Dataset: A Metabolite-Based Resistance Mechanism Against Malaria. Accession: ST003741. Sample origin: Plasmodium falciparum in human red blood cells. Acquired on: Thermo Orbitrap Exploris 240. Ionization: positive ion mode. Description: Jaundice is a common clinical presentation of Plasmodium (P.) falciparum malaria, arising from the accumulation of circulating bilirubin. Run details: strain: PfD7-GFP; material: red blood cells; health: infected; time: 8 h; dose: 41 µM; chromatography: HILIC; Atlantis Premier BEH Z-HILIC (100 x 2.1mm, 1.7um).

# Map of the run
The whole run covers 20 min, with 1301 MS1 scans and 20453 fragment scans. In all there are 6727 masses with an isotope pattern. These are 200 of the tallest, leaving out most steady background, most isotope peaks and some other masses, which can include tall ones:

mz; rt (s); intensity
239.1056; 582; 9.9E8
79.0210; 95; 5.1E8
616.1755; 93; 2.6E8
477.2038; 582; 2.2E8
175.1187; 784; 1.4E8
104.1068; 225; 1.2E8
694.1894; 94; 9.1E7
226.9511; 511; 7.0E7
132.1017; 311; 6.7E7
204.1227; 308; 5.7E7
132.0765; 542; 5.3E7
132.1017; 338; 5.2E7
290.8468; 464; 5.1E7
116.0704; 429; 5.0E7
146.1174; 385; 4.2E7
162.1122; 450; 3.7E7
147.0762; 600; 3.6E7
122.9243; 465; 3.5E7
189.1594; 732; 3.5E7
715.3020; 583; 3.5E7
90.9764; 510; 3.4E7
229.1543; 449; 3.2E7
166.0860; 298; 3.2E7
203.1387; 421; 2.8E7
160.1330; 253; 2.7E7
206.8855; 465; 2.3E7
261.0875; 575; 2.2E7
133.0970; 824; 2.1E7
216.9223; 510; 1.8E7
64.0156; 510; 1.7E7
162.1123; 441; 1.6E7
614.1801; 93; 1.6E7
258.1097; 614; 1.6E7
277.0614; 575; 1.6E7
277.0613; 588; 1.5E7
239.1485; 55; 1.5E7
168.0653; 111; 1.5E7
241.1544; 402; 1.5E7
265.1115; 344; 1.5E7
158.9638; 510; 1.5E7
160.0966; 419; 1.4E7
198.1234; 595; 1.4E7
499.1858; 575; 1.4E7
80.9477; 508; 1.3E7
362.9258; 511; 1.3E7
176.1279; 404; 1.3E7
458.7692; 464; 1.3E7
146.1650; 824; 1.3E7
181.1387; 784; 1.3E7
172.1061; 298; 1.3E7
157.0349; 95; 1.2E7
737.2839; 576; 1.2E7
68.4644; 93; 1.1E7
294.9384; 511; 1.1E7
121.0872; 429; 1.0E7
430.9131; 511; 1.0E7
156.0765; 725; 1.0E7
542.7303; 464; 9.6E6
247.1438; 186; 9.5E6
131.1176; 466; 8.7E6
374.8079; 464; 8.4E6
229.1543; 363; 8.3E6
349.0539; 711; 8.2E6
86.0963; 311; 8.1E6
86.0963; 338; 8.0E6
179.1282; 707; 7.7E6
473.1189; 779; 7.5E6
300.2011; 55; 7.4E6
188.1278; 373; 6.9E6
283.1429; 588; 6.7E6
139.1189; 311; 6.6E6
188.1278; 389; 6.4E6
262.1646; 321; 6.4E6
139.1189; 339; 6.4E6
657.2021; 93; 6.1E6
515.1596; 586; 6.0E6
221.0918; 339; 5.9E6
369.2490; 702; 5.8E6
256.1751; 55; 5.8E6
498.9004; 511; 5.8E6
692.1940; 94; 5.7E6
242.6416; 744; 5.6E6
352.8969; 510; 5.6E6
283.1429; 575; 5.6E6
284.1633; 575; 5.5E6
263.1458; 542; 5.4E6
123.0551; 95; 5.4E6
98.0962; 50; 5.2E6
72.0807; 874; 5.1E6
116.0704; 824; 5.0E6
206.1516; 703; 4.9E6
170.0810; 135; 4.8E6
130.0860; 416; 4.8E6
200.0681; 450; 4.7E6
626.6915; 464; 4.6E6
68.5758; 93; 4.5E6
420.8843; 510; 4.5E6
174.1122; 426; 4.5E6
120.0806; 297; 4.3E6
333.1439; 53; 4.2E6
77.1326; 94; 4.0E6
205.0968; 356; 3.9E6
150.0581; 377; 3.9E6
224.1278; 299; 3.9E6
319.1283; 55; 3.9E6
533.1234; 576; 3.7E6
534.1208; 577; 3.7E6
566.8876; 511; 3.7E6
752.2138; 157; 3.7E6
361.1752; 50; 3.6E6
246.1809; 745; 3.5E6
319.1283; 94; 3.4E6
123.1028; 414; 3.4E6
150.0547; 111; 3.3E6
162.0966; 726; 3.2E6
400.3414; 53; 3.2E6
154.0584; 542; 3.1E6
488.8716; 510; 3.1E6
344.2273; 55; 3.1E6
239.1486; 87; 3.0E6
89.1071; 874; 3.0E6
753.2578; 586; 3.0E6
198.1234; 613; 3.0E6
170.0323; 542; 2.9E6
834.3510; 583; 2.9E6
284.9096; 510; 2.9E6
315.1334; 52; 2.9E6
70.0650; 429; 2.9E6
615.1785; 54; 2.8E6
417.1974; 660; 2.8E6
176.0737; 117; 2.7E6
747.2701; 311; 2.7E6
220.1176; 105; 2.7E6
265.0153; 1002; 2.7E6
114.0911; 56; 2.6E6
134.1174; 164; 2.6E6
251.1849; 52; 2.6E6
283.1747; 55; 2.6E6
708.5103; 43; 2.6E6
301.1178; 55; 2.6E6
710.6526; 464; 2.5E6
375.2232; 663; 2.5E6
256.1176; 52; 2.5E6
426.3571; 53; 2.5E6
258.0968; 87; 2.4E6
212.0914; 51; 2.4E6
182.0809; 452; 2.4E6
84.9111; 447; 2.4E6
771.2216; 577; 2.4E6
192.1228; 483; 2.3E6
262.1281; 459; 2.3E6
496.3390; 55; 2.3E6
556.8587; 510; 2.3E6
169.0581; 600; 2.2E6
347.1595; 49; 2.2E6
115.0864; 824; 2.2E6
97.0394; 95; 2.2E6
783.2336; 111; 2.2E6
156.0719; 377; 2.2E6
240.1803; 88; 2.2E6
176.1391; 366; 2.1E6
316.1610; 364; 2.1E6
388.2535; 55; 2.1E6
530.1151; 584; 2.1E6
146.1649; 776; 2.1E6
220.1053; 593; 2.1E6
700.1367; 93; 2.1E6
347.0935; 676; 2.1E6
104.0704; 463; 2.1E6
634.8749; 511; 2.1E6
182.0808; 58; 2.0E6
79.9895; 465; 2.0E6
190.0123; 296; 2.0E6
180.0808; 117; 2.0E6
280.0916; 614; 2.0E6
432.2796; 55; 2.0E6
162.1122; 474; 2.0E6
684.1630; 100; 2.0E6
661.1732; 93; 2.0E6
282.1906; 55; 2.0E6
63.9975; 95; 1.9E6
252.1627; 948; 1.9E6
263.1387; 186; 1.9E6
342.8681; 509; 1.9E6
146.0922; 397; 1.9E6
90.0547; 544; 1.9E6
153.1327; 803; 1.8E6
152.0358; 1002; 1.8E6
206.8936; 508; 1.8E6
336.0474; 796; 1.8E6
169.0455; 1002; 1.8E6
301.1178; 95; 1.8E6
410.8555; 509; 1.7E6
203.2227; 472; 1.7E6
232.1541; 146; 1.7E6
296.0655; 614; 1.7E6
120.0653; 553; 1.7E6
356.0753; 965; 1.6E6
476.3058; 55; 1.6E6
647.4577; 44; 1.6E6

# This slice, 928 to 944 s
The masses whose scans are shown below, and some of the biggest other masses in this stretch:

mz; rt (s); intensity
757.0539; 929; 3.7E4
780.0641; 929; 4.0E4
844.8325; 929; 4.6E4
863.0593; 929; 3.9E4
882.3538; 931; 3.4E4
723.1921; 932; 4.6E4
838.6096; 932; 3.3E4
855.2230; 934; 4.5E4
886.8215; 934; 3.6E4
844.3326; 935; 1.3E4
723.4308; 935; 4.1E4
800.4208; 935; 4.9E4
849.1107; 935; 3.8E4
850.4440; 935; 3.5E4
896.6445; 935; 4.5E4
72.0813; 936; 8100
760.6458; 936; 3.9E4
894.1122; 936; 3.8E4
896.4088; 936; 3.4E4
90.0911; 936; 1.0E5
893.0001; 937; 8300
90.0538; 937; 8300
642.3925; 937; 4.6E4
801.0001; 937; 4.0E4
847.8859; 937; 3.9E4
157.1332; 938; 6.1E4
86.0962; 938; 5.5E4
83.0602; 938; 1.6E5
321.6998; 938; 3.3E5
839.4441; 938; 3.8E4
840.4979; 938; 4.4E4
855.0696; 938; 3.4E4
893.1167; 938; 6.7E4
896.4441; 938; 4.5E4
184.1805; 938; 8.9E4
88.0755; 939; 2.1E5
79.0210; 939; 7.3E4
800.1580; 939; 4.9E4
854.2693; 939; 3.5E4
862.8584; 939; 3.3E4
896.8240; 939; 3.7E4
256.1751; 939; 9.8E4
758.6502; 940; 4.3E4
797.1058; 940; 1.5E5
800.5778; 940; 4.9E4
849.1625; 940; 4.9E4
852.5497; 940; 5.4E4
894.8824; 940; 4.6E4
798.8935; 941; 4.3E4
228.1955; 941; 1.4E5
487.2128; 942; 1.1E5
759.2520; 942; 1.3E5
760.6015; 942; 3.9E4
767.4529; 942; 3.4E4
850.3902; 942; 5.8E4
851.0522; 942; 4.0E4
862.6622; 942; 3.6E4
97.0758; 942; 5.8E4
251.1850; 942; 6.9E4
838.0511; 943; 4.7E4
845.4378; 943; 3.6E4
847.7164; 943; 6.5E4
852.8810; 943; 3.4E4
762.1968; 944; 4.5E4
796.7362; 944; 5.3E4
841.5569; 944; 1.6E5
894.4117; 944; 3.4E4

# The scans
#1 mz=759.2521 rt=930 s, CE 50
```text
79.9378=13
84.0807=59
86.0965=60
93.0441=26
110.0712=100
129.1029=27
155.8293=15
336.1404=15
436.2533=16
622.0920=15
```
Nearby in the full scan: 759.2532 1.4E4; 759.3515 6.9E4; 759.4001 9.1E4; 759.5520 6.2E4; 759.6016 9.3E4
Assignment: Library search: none. No formula scored well. The spectrum may be mixed.

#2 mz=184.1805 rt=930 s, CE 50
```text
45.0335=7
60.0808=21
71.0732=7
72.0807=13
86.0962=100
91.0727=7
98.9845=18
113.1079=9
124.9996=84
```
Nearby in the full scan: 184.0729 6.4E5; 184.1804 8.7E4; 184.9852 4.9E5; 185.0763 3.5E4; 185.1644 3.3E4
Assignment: Best ion formula, uncertain: C10H22N3+. The spectrum may be mixed.
Peak formulas, by exact mass:
  113.1079 C6H13N2+ loss of C4H9N
  86.0962 C5H12N+ loss of C5H10N2
  72.0807 C4H10N+
  60.0808 C3H10N+

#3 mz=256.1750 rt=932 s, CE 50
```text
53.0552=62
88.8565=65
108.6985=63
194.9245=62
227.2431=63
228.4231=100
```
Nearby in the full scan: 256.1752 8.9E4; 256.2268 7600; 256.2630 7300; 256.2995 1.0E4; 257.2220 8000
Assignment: Best ion formula, uncertain: C10H26NO6+. This ion alone may not settle the call. Some main peaks are unassigned, so the spectrum may be mixed.

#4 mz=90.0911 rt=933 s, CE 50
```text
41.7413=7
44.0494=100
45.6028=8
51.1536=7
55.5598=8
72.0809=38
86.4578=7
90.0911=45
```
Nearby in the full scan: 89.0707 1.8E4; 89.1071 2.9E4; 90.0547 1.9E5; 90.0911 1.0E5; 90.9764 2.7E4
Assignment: Likely formula C4H11NO ([M+H]+, ion C4H12NO+). The spectrum may be mixed.
Peak formulas, by exact mass:
  90.0911 C4H12NO+ precursor
  72.0809 C4H10N+ loss of H2O
  44.0494 C2H6N+ loss of C2H6O
Structure candidates for C4H11NO [M+H]+, most likely first:
  Dimethylethanolamine, CN(C)CCO, p=40%
  2-(ethylamino)ethanol, CCNCCO, p=12%
  3-(methylamino)propan-1-ol, CNCCCO, p=4%
  none of these, p=44%

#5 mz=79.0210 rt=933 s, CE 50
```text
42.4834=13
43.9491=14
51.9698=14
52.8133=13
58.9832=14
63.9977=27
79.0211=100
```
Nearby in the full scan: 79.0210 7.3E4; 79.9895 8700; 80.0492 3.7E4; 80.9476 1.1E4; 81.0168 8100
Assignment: Best ion formula, uncertain: C2H7OS+.

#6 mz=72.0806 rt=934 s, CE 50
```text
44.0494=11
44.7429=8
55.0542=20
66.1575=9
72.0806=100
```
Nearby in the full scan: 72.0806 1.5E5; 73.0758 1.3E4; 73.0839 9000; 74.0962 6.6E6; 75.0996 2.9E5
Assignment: Likely formula C4H9N ([M+H]+, ion C4H10N+).
Peak formulas, by exact mass:
  72.0806 C4H10N+ precursor
  55.0542 C4H7+ loss of NH3
  44.0494 C2H6N+ loss of C2H4
Structure candidates for C4H9N [M+H]+, most likely first:
  Pyrrolidine, C1CCNC1, p=18%
  butan-1-imine, CCCC=N, p=3%
  none of these, p=79%

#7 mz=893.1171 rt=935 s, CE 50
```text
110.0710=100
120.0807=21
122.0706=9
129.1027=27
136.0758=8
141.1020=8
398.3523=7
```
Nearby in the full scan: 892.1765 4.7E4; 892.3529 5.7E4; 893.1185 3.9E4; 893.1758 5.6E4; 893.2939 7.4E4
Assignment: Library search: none. No formula scored well. The spectrum may be mixed.

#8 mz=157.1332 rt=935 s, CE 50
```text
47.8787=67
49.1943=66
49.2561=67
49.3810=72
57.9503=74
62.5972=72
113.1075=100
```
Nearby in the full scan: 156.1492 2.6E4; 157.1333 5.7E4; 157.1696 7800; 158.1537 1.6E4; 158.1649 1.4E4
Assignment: Composition C8H17N2O+; not identified further. A better scan would help confirm this. Some main peaks are unassigned, so the spectrum may be mixed.

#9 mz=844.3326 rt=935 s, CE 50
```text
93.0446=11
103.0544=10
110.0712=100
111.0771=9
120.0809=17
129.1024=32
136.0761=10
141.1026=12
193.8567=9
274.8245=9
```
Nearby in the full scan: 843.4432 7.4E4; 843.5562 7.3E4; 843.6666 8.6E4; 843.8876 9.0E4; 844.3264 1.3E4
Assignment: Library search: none. No formula scored well. The spectrum may be mixed.

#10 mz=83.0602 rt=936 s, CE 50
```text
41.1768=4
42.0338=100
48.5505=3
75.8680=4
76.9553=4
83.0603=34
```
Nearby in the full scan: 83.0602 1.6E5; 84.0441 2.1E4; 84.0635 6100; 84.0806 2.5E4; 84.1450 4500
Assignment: Composition C4H7N2+; not identified further. A better scan would help confirm this.
Peak formulas, by exact mass:
  83.0603 C4H7N2+ precursor
  42.0338 C2H4N+ loss of C2H3N

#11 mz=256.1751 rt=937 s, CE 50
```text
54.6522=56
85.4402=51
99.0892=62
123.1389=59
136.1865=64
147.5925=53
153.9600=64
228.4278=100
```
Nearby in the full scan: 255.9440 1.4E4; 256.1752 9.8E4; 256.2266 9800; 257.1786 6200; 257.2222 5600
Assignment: Best ion formula, uncertain: C10H26NO6+. This ion alone may not settle the call. Some main peaks are unassigned, so the spectrum may be mixed.

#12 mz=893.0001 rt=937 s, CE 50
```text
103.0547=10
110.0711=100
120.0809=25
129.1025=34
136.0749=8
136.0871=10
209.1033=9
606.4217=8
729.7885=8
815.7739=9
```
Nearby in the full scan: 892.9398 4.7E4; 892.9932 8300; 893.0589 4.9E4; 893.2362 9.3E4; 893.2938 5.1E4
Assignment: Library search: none. No formula scored well. The spectrum may be mixed.

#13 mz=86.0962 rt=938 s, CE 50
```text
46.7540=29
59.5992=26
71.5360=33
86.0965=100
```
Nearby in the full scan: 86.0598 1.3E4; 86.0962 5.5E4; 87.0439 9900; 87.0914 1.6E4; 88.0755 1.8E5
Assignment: Composition C5H12N+; not identified further. A better scan would help confirm this.

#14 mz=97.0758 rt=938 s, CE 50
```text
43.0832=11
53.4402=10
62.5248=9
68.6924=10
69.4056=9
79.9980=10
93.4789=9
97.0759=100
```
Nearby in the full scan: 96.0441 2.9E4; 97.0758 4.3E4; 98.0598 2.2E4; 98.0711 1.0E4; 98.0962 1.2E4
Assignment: Composition C5H9N2+; not identified further. A better scan would help confirm this.

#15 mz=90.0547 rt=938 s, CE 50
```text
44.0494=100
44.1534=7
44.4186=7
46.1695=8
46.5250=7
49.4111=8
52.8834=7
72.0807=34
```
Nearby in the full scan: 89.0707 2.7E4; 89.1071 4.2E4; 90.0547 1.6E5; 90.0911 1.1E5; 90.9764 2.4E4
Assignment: [M+H]+ of C3H7NO2; best candidate, uncertain: Alanine, CC(N)C(=O)O.
Peak formulas, by exact mass:
  44.0494 C2H6N+ loss of CH2O2
Structure candidates for C3H7NO2 [M+H]+, most likely first:
  Alanine, CC(N)C(=O)O, p=51%
  Sarcosine, CNCC(=O)O, p=13%
  none of these, p=36%

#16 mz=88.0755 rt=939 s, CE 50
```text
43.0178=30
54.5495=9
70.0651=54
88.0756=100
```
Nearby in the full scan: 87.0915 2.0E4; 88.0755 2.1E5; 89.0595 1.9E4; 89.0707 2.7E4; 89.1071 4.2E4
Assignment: Likely formula C4H9NO ([M+H]+, ion C4H10NO+).
Peak formulas, by exact mass:
  88.0756 C4H10NO+ precursor
  70.0651 C4H8N+ loss of H2O
  43.0178 C2H3O+ loss of C2H7N
Structure candidates for C4H9NO [M+H]+, most likely first:
  Dimethylacetamide, CC(=O)N(C)C, p=12%
  3-aminobutan-2-one, CC(=O)C(C)N, p=7%
  pyrrolidin-3-ol, OC1CCNC1, p=4%
  2-(1-Aziridinyl)ethanol, OCCN1CC1, p=3%
  none of these, p=74%

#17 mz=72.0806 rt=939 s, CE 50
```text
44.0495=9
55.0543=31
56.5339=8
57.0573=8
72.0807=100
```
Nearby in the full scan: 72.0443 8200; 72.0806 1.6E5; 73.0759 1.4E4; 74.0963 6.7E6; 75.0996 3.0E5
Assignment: Likely formula C4H9N ([M+H]+, ion C4H10N+).
Peak formulas, by exact mass:
  72.0807 C4H10N+ precursor
  55.0543 C4H7+ loss of NH3
  44.0495 C2H6N+ loss of C2H4
Structure candidates, most likely first:
  Pyrrolidine, C1CCNC1 as [M+H]+, p=21%
  1-amino-2-methylpropan-2-ol, CC(C)(O)CN as [M+H-H2O]+, p=5%
  none of these, p=74%

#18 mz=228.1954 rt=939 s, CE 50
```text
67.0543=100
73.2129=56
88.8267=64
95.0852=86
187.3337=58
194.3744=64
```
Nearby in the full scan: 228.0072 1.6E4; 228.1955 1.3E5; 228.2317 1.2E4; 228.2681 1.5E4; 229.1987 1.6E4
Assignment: Composition C13H26NO2+; not identified further.

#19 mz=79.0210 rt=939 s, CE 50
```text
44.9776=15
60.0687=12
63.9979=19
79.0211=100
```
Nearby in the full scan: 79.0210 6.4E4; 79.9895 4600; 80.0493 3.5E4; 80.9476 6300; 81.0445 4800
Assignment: Best ion formula, uncertain: C2H7OS+.

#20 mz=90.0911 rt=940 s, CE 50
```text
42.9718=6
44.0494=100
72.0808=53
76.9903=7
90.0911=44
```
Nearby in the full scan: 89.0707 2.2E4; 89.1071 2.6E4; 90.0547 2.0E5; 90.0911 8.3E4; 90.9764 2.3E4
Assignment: [M+H]+ of C4H11NO, probably Dimethylethanolamine, CN(C)CCO. The spectrum may be mixed.
Peak formulas, by exact mass:
  90.0911 C4H12NO+ precursor
  72.0808 C4H10N+ loss of H2O
  44.0494 C2H6N+ loss of C2H6O
Structure candidates for C4H11NO [M+H]+, most likely first:
  Dimethylethanolamine, CN(C)CCO, p=76%
  2-(ethylamino)ethanol, CCNCCO, p=3%
  none of these, p=21%

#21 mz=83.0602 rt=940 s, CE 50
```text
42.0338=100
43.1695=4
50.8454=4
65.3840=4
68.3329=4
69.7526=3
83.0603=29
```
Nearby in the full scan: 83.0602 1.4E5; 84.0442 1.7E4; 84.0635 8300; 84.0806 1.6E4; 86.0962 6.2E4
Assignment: Composition C4H7N2+; not identified further. A better scan would help confirm this.
Peak formulas, by exact mass:
  83.0603 C4H7N2+ precursor
  42.0338 C2H4N+ loss of C2H3N

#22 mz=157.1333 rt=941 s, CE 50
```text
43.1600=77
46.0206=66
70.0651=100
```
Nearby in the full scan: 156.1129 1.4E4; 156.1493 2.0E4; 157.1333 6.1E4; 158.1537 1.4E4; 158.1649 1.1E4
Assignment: Composition C8H17N2O+; not identified further. A better scan would help confirm this. Some main peaks are unassigned, so the spectrum may be mixed.

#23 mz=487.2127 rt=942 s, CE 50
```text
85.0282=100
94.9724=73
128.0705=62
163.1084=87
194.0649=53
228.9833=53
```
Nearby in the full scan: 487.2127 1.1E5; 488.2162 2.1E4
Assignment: Best ion formula, uncertain: C18H35N2O13+.
Peak formulas, by exact mass:
  194.0649 C6H12NO6+
  163.1084 C6H15N2O3+
  128.0705 C6H10NO2+
  85.0282 C4H5O2+
Structure candidates for C18H34N2O13 [M+H]+, most likely first:
  3''-deamino-3''-hydroxykanamycin X, NC1CC(N)C(OC2OC(CO)C(O)C(O)C2O)C(O)C1OC1OC(CO)C(O)C(O)C1O, p=20%
  NCC(O)CCC(N)C(=O)OC1OC(CO)C(O)C(O)C1OC1OC(CO)C(O)C(O)C1O, p=3%
  none of these, p=77%

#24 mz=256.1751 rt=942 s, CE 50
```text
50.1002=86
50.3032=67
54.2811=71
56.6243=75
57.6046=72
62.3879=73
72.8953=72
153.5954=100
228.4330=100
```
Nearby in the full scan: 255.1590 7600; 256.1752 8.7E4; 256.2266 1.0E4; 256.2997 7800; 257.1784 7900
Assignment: Composition C10H26NO6+; not identified further. This ion alone may not settle the call. Some main peaks are unassigned, so the spectrum may be mixed.

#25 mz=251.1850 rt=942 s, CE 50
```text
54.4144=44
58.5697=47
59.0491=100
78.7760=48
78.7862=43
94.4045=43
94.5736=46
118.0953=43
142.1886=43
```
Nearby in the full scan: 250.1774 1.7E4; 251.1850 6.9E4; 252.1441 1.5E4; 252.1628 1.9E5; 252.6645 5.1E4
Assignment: Best ion formula, uncertain: C12H27O5+. Some main peaks are unassigned, so the spectrum may be mixed.

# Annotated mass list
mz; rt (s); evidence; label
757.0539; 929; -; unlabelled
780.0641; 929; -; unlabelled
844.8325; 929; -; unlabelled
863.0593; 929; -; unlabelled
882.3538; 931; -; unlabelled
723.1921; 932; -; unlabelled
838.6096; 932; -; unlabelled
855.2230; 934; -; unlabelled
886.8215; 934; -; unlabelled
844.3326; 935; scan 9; unlabelled
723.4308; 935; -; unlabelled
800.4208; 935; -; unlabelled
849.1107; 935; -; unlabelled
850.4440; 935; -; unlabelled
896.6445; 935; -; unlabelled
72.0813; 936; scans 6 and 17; probably C4H9N [M+H]+
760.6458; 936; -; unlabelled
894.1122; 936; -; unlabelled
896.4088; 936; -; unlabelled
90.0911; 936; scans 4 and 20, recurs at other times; likely Dimethylethanolamine, C4H11NO [M+H]+ (the spectrum may be mixed) (perhaps background, or a peak's tail)
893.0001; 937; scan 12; unlabelled
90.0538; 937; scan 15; tentatively Alanine, C3H7NO2 [M+H]+
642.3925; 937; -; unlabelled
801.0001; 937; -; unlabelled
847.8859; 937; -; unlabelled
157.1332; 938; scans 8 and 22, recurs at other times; probably C8H17N2O+ (the spectrum may be mixed) (perhaps background, or a peak's tail)
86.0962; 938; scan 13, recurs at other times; probably C5H12N+ (perhaps background, or a peak's tail)
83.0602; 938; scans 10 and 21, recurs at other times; probably C4H7N2+ (perhaps background, or a peak's tail)
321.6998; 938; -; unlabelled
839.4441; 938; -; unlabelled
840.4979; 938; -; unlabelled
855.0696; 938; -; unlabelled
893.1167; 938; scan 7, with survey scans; probably an isotope peak of 891.1177
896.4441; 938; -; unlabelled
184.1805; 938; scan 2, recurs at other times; tentatively C10H22N3+ (the spectrum may be mixed) (perhaps background, or a peak's tail)
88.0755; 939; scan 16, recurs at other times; probably C4H9NO [M+H]+ (perhaps background, or a peak's tail)
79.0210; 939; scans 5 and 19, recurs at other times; tentatively C2H7OS+ (perhaps background, or a peak's tail)
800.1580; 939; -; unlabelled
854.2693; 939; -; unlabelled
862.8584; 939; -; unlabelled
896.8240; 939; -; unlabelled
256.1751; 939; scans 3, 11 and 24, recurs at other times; tentatively C10H26NO6+ (the spectrum may be mixed) (perhaps background, or a peak's tail)
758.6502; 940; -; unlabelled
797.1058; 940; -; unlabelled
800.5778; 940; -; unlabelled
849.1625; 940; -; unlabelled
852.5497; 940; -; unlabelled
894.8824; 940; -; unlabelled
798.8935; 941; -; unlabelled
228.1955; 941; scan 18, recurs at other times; probably C13H26NO2+ (perhaps background, or a peak's tail)
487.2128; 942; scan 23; tentatively C18H35N2O13+
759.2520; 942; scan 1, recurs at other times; unlabelled (perhaps background, or a peak's tail)
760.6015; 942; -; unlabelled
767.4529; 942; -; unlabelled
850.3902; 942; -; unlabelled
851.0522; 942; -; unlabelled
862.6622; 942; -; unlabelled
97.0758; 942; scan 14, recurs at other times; probably C5H9N2+ (perhaps background, or a peak's tail)
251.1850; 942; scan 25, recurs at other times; tentatively C12H27O5+ (the spectrum may be mixed) (perhaps background, or a peak's tail)
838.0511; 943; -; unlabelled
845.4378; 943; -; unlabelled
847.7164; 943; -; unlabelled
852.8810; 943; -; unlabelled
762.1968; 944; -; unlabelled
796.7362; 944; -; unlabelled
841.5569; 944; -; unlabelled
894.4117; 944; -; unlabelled